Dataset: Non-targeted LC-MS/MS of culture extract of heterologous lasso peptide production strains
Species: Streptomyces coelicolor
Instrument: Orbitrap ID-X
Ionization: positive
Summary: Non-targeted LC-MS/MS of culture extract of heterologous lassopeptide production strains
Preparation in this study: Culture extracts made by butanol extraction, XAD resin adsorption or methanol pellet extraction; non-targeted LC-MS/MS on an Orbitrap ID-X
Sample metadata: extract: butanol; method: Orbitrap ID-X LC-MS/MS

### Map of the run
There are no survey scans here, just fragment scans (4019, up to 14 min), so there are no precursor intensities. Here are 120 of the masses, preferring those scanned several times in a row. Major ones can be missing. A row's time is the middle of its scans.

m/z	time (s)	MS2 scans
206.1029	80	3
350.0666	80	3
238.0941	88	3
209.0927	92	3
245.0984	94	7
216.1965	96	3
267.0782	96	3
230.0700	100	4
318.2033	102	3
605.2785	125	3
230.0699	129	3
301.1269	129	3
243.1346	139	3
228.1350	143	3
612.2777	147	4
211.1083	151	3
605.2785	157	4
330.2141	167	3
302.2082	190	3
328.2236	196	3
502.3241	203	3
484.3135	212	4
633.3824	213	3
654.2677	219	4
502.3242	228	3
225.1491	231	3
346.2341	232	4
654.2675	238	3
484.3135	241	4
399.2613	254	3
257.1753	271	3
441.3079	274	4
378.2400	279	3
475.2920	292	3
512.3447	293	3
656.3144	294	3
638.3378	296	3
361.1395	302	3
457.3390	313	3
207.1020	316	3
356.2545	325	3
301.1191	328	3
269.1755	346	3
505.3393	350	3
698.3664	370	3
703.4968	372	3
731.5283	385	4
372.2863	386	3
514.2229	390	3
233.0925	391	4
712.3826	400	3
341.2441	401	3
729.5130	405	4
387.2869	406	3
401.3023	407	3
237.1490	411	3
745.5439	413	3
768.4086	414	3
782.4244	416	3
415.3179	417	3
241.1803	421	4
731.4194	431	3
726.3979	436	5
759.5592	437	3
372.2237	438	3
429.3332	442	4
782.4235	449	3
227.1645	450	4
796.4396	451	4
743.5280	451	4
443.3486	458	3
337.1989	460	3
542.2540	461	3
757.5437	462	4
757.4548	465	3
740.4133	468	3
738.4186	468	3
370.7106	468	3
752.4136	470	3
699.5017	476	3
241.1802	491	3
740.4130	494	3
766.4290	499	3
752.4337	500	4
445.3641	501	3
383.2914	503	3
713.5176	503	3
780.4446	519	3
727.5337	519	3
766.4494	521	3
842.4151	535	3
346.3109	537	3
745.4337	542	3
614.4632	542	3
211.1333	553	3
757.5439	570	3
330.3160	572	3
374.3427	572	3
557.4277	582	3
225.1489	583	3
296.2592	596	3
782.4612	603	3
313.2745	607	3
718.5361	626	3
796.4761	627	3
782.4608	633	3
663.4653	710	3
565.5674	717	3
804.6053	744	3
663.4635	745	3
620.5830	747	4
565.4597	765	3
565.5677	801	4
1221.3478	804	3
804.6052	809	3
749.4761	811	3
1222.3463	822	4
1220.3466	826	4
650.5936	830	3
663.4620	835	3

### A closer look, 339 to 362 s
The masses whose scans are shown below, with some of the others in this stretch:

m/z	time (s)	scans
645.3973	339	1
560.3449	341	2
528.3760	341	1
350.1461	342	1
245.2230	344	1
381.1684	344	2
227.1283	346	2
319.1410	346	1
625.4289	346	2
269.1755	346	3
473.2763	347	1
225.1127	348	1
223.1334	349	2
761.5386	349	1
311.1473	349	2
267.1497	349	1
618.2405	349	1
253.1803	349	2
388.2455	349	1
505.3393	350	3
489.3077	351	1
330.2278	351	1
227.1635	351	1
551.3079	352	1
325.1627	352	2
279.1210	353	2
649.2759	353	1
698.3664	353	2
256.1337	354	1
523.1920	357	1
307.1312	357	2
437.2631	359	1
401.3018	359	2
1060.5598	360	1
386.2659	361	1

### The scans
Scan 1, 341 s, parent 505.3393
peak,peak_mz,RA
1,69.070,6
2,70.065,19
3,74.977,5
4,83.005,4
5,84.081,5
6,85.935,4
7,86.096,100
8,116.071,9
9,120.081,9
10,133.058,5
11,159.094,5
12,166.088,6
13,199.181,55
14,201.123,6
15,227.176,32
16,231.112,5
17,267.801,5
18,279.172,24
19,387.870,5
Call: Tentatively CC(C)CC(N)C(=O)NC(CC(C)C)C(=O)NC(CC(C)C)C(=O)NC(Cc1ccccc1)C(=O)O or a related isomer (C27H44N4O5, [M+H]+). (p = 0.52).
Peak assignments:
69.070: C5H9+
70.065: C4H8N+
84.081: C5H10N+
86.096: C5H12N+
116.071: C5H10NO2+
120.081: C8H10N+
199.181: C11H23N2O+
201.123: C9H17N2O3+
227.176: C12H23N2O2+
Possible structures for C27H44N4O5 [M+H]+ (probability):
CC(C)CC(N)C(=O)NC(CC(C)C)C(=O)NC(CC(C)C)C(=O)NC(Cc1ccccc1)C(=O)O (0.15)
CCC(C)C(N)C(=O)NC(C(=O)NC(C(=O)NC(Cc1ccccc1)C(=O)O)C(C)CC)C(C)CC (0.06)
something else (0.79)

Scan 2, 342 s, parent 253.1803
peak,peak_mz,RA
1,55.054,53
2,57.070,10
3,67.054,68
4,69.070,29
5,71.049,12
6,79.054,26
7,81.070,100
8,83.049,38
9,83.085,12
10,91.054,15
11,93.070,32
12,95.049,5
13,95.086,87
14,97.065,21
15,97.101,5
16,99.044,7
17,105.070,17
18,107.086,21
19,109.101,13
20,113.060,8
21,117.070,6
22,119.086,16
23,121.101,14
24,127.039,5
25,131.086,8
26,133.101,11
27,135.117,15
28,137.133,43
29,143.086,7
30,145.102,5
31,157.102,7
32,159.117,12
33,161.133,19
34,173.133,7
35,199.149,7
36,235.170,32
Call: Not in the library, but it fragments like b-Caryophyllene oxide (C=C1CCC2OC2(C)CCC2C1CC2(C)C) offset by +31.9898 = +O2. (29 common, 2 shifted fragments) That gives C15H24O3 ([M+H]+). Suggests two more oxygens. The formula is firmer than the structure.
Peak assignments:
55.054: C4H7+
57.070: C4H9+
67.054: C5H7+
69.070: C5H9+
71.049: C4H7O+
79.054: C6H7+
81.070: C6H9+
83.049: C5H7O+
83.085: C6H11+
91.054: C7H7+
93.070: C7H9+
95.049: C6H7O+
95.086: C7H11+
97.065: C6H9O+
97.101: C7H13+
99.044: C5H7O2+
105.070: C8H9+
107.086: C8H11+
109.101: C8H13+
113.060: C6H9O2+
117.070: C9H9+
119.086: C9H11+
121.101: C9H13+
127.039: C6H7O3+
131.086: C10H11+
133.101: C10H13+
135.117: C10H15+
137.133: C10H17+
159.117: C12H15+
161.133: C12H17+
235.170: C15H23O2+

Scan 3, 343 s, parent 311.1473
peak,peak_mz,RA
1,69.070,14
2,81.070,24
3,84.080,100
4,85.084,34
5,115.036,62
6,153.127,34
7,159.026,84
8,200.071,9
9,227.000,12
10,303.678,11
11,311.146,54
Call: Low-mass fragments fit 84.080 C5H10N+, 81.070 C6H9+, 69.070 C5H9+. Commonly read as 84.080 (lysine or pipecolate immonium), though other structures fit.

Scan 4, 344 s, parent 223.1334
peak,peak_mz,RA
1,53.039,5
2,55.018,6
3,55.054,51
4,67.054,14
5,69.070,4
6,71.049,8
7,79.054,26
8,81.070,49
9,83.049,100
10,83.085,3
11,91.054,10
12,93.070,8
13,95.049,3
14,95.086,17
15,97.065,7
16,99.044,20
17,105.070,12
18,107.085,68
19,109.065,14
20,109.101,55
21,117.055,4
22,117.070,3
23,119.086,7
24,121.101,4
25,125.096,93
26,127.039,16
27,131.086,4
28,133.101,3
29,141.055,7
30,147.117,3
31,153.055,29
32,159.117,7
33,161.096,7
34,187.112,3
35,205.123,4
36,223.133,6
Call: Ion formula C13H19O3+; adduct and structure open. (p = 0.99).
Peak assignments:
53.039: C4H5+
55.018: C3H3O+
55.054: C4H7+
67.054: C5H7+
69.070: C5H9+
71.049: C4H7O+
79.054: C6H7+
81.070: C6H9+
83.049: C5H7O+
91.054: C7H7+
93.070: C7H9+
95.086: C7H11+
97.065: C6H9O+
99.044: C5H7O2+
105.070: C8H9+
107.085: C8H11+
109.065: C7H9O+
109.101: C8H13+
119.086: C9H11+
125.096: C8H13O+
127.039: C6H7O3+
131.086: C10H11+
141.055: C7H9O3+
153.055: C8H9O3+
159.117: C12H15+
161.096: C11H13O+
205.123: C13H17O2+
223.133: precursor

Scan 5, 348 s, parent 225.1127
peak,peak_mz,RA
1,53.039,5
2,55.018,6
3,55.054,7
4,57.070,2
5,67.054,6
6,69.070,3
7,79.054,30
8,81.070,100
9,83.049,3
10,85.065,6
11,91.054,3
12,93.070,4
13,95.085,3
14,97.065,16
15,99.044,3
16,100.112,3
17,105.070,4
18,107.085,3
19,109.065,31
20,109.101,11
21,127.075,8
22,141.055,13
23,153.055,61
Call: Likely formula C12H16O4 ([M+H]+, ion C12H17O4+). (p = 0.83).
Peak assignments:
53.039: C4H5+
55.018: C3H3O+
55.054: C4H7+
67.054: C5H7+
79.054: C6H7+
81.070: C6H9+
85.065: C5H9O+
97.065: C6H9O+
109.065: C7H9O+
109.101: C8H13+
127.075: C7H11O2+
141.055: C7H9O3+
153.055: C8H9O3+

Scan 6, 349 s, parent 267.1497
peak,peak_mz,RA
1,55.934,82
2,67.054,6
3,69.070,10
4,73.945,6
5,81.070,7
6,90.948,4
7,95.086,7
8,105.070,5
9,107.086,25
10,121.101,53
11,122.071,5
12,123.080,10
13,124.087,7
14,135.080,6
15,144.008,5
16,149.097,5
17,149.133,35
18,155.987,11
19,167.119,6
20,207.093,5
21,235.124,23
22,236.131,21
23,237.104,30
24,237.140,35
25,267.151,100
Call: Losses from the precursor: CH2O to 237.140, CH4O to 235.124. Low-mass fragments fit 149.133 C11H17+, 149.097 C10H13O+, 121.101 C9H13+, 107.086 C8H11+, 105.070 C8H9+, 95.086 C7H11+, 81.070 C6H9+, 69.070 C5H9+, 67.054 C5H7+.

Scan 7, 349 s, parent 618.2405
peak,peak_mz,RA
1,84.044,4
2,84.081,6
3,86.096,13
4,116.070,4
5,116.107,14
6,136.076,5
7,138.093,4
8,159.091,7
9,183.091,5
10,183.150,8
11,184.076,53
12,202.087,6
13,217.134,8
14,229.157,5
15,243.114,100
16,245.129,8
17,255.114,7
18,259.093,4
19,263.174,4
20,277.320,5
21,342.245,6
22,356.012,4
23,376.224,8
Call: Low-mass fragments fit 159.091 C10H11N2+, 136.076 C8H10NO+, 116.107 C6H14NO+, 86.096 C5H12N+, 84.081 C5H10N+.

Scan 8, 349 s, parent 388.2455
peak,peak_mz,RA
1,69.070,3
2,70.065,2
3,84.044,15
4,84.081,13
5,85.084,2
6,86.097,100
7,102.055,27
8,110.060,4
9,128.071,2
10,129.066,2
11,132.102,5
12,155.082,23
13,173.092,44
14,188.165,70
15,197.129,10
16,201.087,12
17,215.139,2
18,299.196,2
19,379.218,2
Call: Likely formula C18H33N3O6 ([M+H]+, ion C18H34N3O6+). (p = 0.99).
Peak assignments:
84.044: C4H6NO+
84.081: C5H10N+
86.097: C5H12N+
102.055: C4H8NO2+
110.060: C6H8NO+
132.102: C6H14NO2+
155.082: C7H11N2O2+
173.092: C7H13N2O3+
188.165: C10H22NO2+
197.129: C10H17N2O2+
201.087: C8H13N2O4+

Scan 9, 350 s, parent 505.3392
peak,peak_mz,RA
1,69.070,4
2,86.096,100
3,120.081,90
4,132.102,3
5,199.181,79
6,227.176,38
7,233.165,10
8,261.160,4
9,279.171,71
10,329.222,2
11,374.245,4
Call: Tentatively CC(C)CC(N)C(=O)NC(CC(C)C)C(=O)NC(CC(C)C)C(=O)NC(Cc1ccccc1)C(=O)O or a related isomer (C27H44N4O5, [M+H]+). (p = 0.52).
Peak assignments:
86.096: C5H12N+
120.081: C8H10N+
199.181: C11H23N2O+
227.176: C12H23N2O2+
233.165: C14H21N2O+
279.171: C15H23N2O3+
Possible structures for C27H44N4O5 [M+H]+ (probability):
CC(C)CC(N)C(=O)NC(CC(C)C)C(=O)NC(CC(C)C)C(=O)NC(Cc1ccccc1)C(=O)O (0.16)
CCC(C)C(N)C(=O)NC(C(=O)NC(C(=O)NC(Cc1ccccc1)C(=O)O)C(C)CC)C(C)CC (0.06)
something else (0.78)

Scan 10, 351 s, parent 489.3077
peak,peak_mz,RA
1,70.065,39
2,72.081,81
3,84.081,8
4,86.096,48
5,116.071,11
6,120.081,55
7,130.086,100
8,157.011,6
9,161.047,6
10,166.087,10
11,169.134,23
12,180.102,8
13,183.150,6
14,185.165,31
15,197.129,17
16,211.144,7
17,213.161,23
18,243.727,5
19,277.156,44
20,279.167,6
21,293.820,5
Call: Ion formula probably C26H41N4O5+. (p = 0.81).
Peak assignments:
70.065: C4H8N+
72.081: C4H10N+
84.081: C5H10N+
86.096: C5H12N+
116.071: C5H10NO2+
120.081: C8H10N+
130.086: C6H12NO2+
166.087: C9H12NO2+
169.134: C9H17N2O+
180.102: C10H14NO2+
183.150: C10H19N2O+
185.165: C10H21N2O+
197.129: C10H17N2O2+
211.144: C11H19N2O2+
213.161: C11H21N2O2+
277.156: C15H21N2O3+
279.167: C10H23N4O5+

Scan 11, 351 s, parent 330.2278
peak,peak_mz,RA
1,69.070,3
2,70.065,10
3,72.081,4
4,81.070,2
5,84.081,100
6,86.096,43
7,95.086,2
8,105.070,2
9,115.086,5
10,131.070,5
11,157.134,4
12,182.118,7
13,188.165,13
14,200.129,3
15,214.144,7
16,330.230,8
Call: Ion formula probably C17H32NO5+. This spectrum alone may not be enough to confirm it. (p = 0.61).
Peak assignments:
70.065: C4H8N+
84.081: C5H10N+
86.096: C5H12N+
131.070: C6H11O3+
182.118: C10H16NO2+
188.165: C10H22NO2+
214.144: C11H20NO3+
330.230: precursor

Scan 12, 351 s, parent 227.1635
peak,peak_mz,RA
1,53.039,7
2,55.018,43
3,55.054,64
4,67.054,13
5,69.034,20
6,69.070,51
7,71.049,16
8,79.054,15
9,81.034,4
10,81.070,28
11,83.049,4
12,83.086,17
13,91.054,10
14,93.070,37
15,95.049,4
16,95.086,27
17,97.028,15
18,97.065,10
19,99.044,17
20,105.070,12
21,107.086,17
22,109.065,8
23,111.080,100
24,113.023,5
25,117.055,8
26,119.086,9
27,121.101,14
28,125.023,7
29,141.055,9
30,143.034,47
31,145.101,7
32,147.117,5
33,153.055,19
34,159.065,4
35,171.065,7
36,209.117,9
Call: Likely formula C13H22O3 ([M+H]+, ion C13H23O3+). (p = 0.86).
Peak assignments:
53.039: C4H5+
55.018: C3H3O+
55.054: C4H7+
67.054: C5H7+
69.034: C4H5O+
69.070: C5H9+
71.049: C4H7O+
79.054: C6H7+
81.034: C5H5O+
81.070: C6H9+
83.049: C5H7O+
83.086: C6H11+
91.054: C7H7+
93.070: C7H9+
95.049: C6H7O+
95.086: C7H11+
97.028: C5H5O2+
97.065: C6H9O+
99.044: C5H7O2+
105.070: C8H9+
107.086: C8H11+
109.065: C7H9O+
111.080: C7H11O+
113.023: C5H5O3+
117.055: C5H9O3+
119.086: C9H11+
121.101: C9H13+
141.055: C7H9O3+
145.101: C11H13+
147.117: C11H15+

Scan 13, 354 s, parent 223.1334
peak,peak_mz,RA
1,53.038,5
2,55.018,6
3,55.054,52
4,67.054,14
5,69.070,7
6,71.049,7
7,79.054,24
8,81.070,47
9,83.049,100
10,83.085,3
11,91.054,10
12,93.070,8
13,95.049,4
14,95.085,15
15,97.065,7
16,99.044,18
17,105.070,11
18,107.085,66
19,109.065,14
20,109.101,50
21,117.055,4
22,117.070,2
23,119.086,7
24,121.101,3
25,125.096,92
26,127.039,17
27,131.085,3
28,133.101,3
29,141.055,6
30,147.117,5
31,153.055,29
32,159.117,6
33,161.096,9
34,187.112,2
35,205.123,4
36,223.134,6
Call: Ion formula C13H19O3+; adduct and structure open. (p = 0.99).
Peak assignments:
53.038: C4H5+
55.018: C3H3O+
55.054: C4H7+
67.054: C5H7+
69.070: C5H9+
71.049: C4H7O+
79.054: C6H7+
81.070: C6H9+
83.049: C5H7O+
91.054: C7H7+
93.070: C7H9+
95.085: C7H11+
97.065: C6H9O+
99.044: C5H7O2+
105.070: C8H9+
107.085: C8H11+
109.065: C7H9O+
109.101: C8H13+
117.055: C5H9O3+
119.086: C9H11+
125.096: C8H13O+
127.039: C6H7O3+
141.055: C7H9O3+
147.117: C11H15+
153.055: C8H9O3+
159.117: C12H15+
161.096: C11H13O+
205.123: C13H17O2+
223.134: precursor

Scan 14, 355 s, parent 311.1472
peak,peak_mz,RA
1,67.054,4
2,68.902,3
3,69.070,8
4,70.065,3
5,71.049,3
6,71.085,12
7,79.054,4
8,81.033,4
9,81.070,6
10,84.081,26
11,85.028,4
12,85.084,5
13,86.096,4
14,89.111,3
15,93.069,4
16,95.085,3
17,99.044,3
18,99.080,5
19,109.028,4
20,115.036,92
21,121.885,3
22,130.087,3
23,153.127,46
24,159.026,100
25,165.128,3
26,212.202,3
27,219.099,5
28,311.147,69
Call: Low-mass fragments fit 153.127 C10H17O+, 84.081 C5H10N+, 81.070 C6H9+, 71.085 C5H11+, 69.070 C5H9+. Commonly read as 84.081 (lysine or pipecolate immonium), though other structures fit.

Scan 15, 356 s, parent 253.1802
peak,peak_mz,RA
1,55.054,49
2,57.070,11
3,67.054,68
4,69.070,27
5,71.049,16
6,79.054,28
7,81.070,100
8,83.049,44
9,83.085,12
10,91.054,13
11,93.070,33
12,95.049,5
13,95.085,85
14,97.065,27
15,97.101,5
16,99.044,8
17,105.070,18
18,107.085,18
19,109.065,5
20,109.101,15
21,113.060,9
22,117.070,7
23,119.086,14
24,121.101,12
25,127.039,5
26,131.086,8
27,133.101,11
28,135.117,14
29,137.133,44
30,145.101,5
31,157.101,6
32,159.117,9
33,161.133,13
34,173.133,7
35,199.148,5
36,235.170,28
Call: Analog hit: b-Caryophyllene oxide | C=C1CCC2OC2(C)CCC2C1CC2(C)C | [M+H]+ | delta +31.9898 | +O2. 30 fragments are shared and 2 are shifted. Formula C15H24O3, [M+H]+. Most simply two more oxygens, position undetermined. Treat the relationship as a lead only.
Peak assignments:
55.054: C4H7+
57.070: C4H9+
67.054: C5H7+
69.070: C5H9+
71.049: C4H7O+
79.054: C6H7+
81.070: C6H9+
83.049: C5H7O+
83.085: C6H11+
91.054: C7H7+
93.070: C7H9+
95.049: C6H7O+
95.085: C7H11+
97.065: C6H9O+
97.101: C7H13+
99.044: C5H7O2+
105.070: C8H9+
107.085: C8H11+
109.065: C7H9O+
109.101: C8H13+
113.060: C6H9O2+
117.070: C9H9+
119.086: C9H11+
121.101: C9H13+
127.039: C6H7O3+
131.086: C10H11+
133.101: C10H13+
135.117: C10H15+
137.133: C10H17+
159.117: C12H15+
161.133: C12H17+
235.170: C15H23O2+

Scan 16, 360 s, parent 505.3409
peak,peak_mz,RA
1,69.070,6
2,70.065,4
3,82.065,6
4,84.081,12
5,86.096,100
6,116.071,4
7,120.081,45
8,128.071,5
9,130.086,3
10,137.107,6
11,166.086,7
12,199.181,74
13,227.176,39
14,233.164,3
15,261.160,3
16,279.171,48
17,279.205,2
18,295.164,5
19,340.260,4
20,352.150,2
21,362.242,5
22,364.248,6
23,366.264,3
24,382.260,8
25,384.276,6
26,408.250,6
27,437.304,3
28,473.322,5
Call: Tentatively CC(C)CC(N)C(=O)NC(CC(C)C)C(=O)NC(CC(C)C)C(=O)NC(Cc1ccccc1)C(=O)O or a related isomer (C27H44N4O5, [M+H]+). (p = 0.52).
Peak assignments:
69.070: C5H9+
70.065: C4H8N+
82.065: C5H8N+
84.081: C5H10N+
86.096: C5H12N+
120.081: C8H10N+
128.071: C6H10NO2+
137.107: C8H13N2+
166.086: C9H12NO2+
199.181: C11H23N2O+
227.176: C12H23N2O2+
279.171: C15H23N2O3+
295.164: C15H23N2O4+
364.248: C21H34NO4+
382.260: C21H36NO5+
384.276: C21H38NO5+
408.250: C21H34N3O5+
Possible structures for C27H44N4O5 [M+H]+ (probability):
CC(C)CC(N)C(=O)NC(CC(C)C)C(=O)NC(CC(C)C)C(=O)NC(Cc1ccccc1)C(=O)O (0.15)
CCC(C)C(N)C(=O)NC(C(=O)NC(C(=O)NC(Cc1ccccc1)C(=O)O)C(C)CC)C(C)CC (0.06)
something else (0.79)

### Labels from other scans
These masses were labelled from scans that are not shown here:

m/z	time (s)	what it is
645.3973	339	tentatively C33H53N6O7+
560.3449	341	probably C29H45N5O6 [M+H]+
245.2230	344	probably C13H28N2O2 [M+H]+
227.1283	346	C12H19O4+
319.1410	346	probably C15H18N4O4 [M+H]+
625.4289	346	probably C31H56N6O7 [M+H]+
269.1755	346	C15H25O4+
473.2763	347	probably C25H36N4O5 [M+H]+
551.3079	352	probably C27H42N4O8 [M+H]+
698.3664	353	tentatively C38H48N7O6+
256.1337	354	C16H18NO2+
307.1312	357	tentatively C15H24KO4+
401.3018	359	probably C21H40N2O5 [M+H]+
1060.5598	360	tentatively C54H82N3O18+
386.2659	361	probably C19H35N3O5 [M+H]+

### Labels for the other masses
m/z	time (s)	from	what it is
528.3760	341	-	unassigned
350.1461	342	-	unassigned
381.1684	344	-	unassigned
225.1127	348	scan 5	probably C12H16O4 [M+H]+
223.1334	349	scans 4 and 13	C13H19O3+
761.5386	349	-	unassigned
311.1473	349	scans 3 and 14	unassigned
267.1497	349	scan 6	unassigned
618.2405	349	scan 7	unassigned
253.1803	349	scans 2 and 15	probably C15H24O3 [M+H]+
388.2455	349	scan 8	probably C18H33N3O6 [M+H]+
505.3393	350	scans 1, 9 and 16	tentatively CC(C)CC(N)C(=O)NC(CC(C)C)C(=O)NC(CC(C)C)C(=O)NC(Cc1ccccc1)C(=O)O or an isomer, C27H44N4O5 [M+H]+
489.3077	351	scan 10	tentatively C26H41N4O5+
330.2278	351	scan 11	tentatively C17H32NO5+
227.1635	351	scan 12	probably C13H22O3 [M+H]+
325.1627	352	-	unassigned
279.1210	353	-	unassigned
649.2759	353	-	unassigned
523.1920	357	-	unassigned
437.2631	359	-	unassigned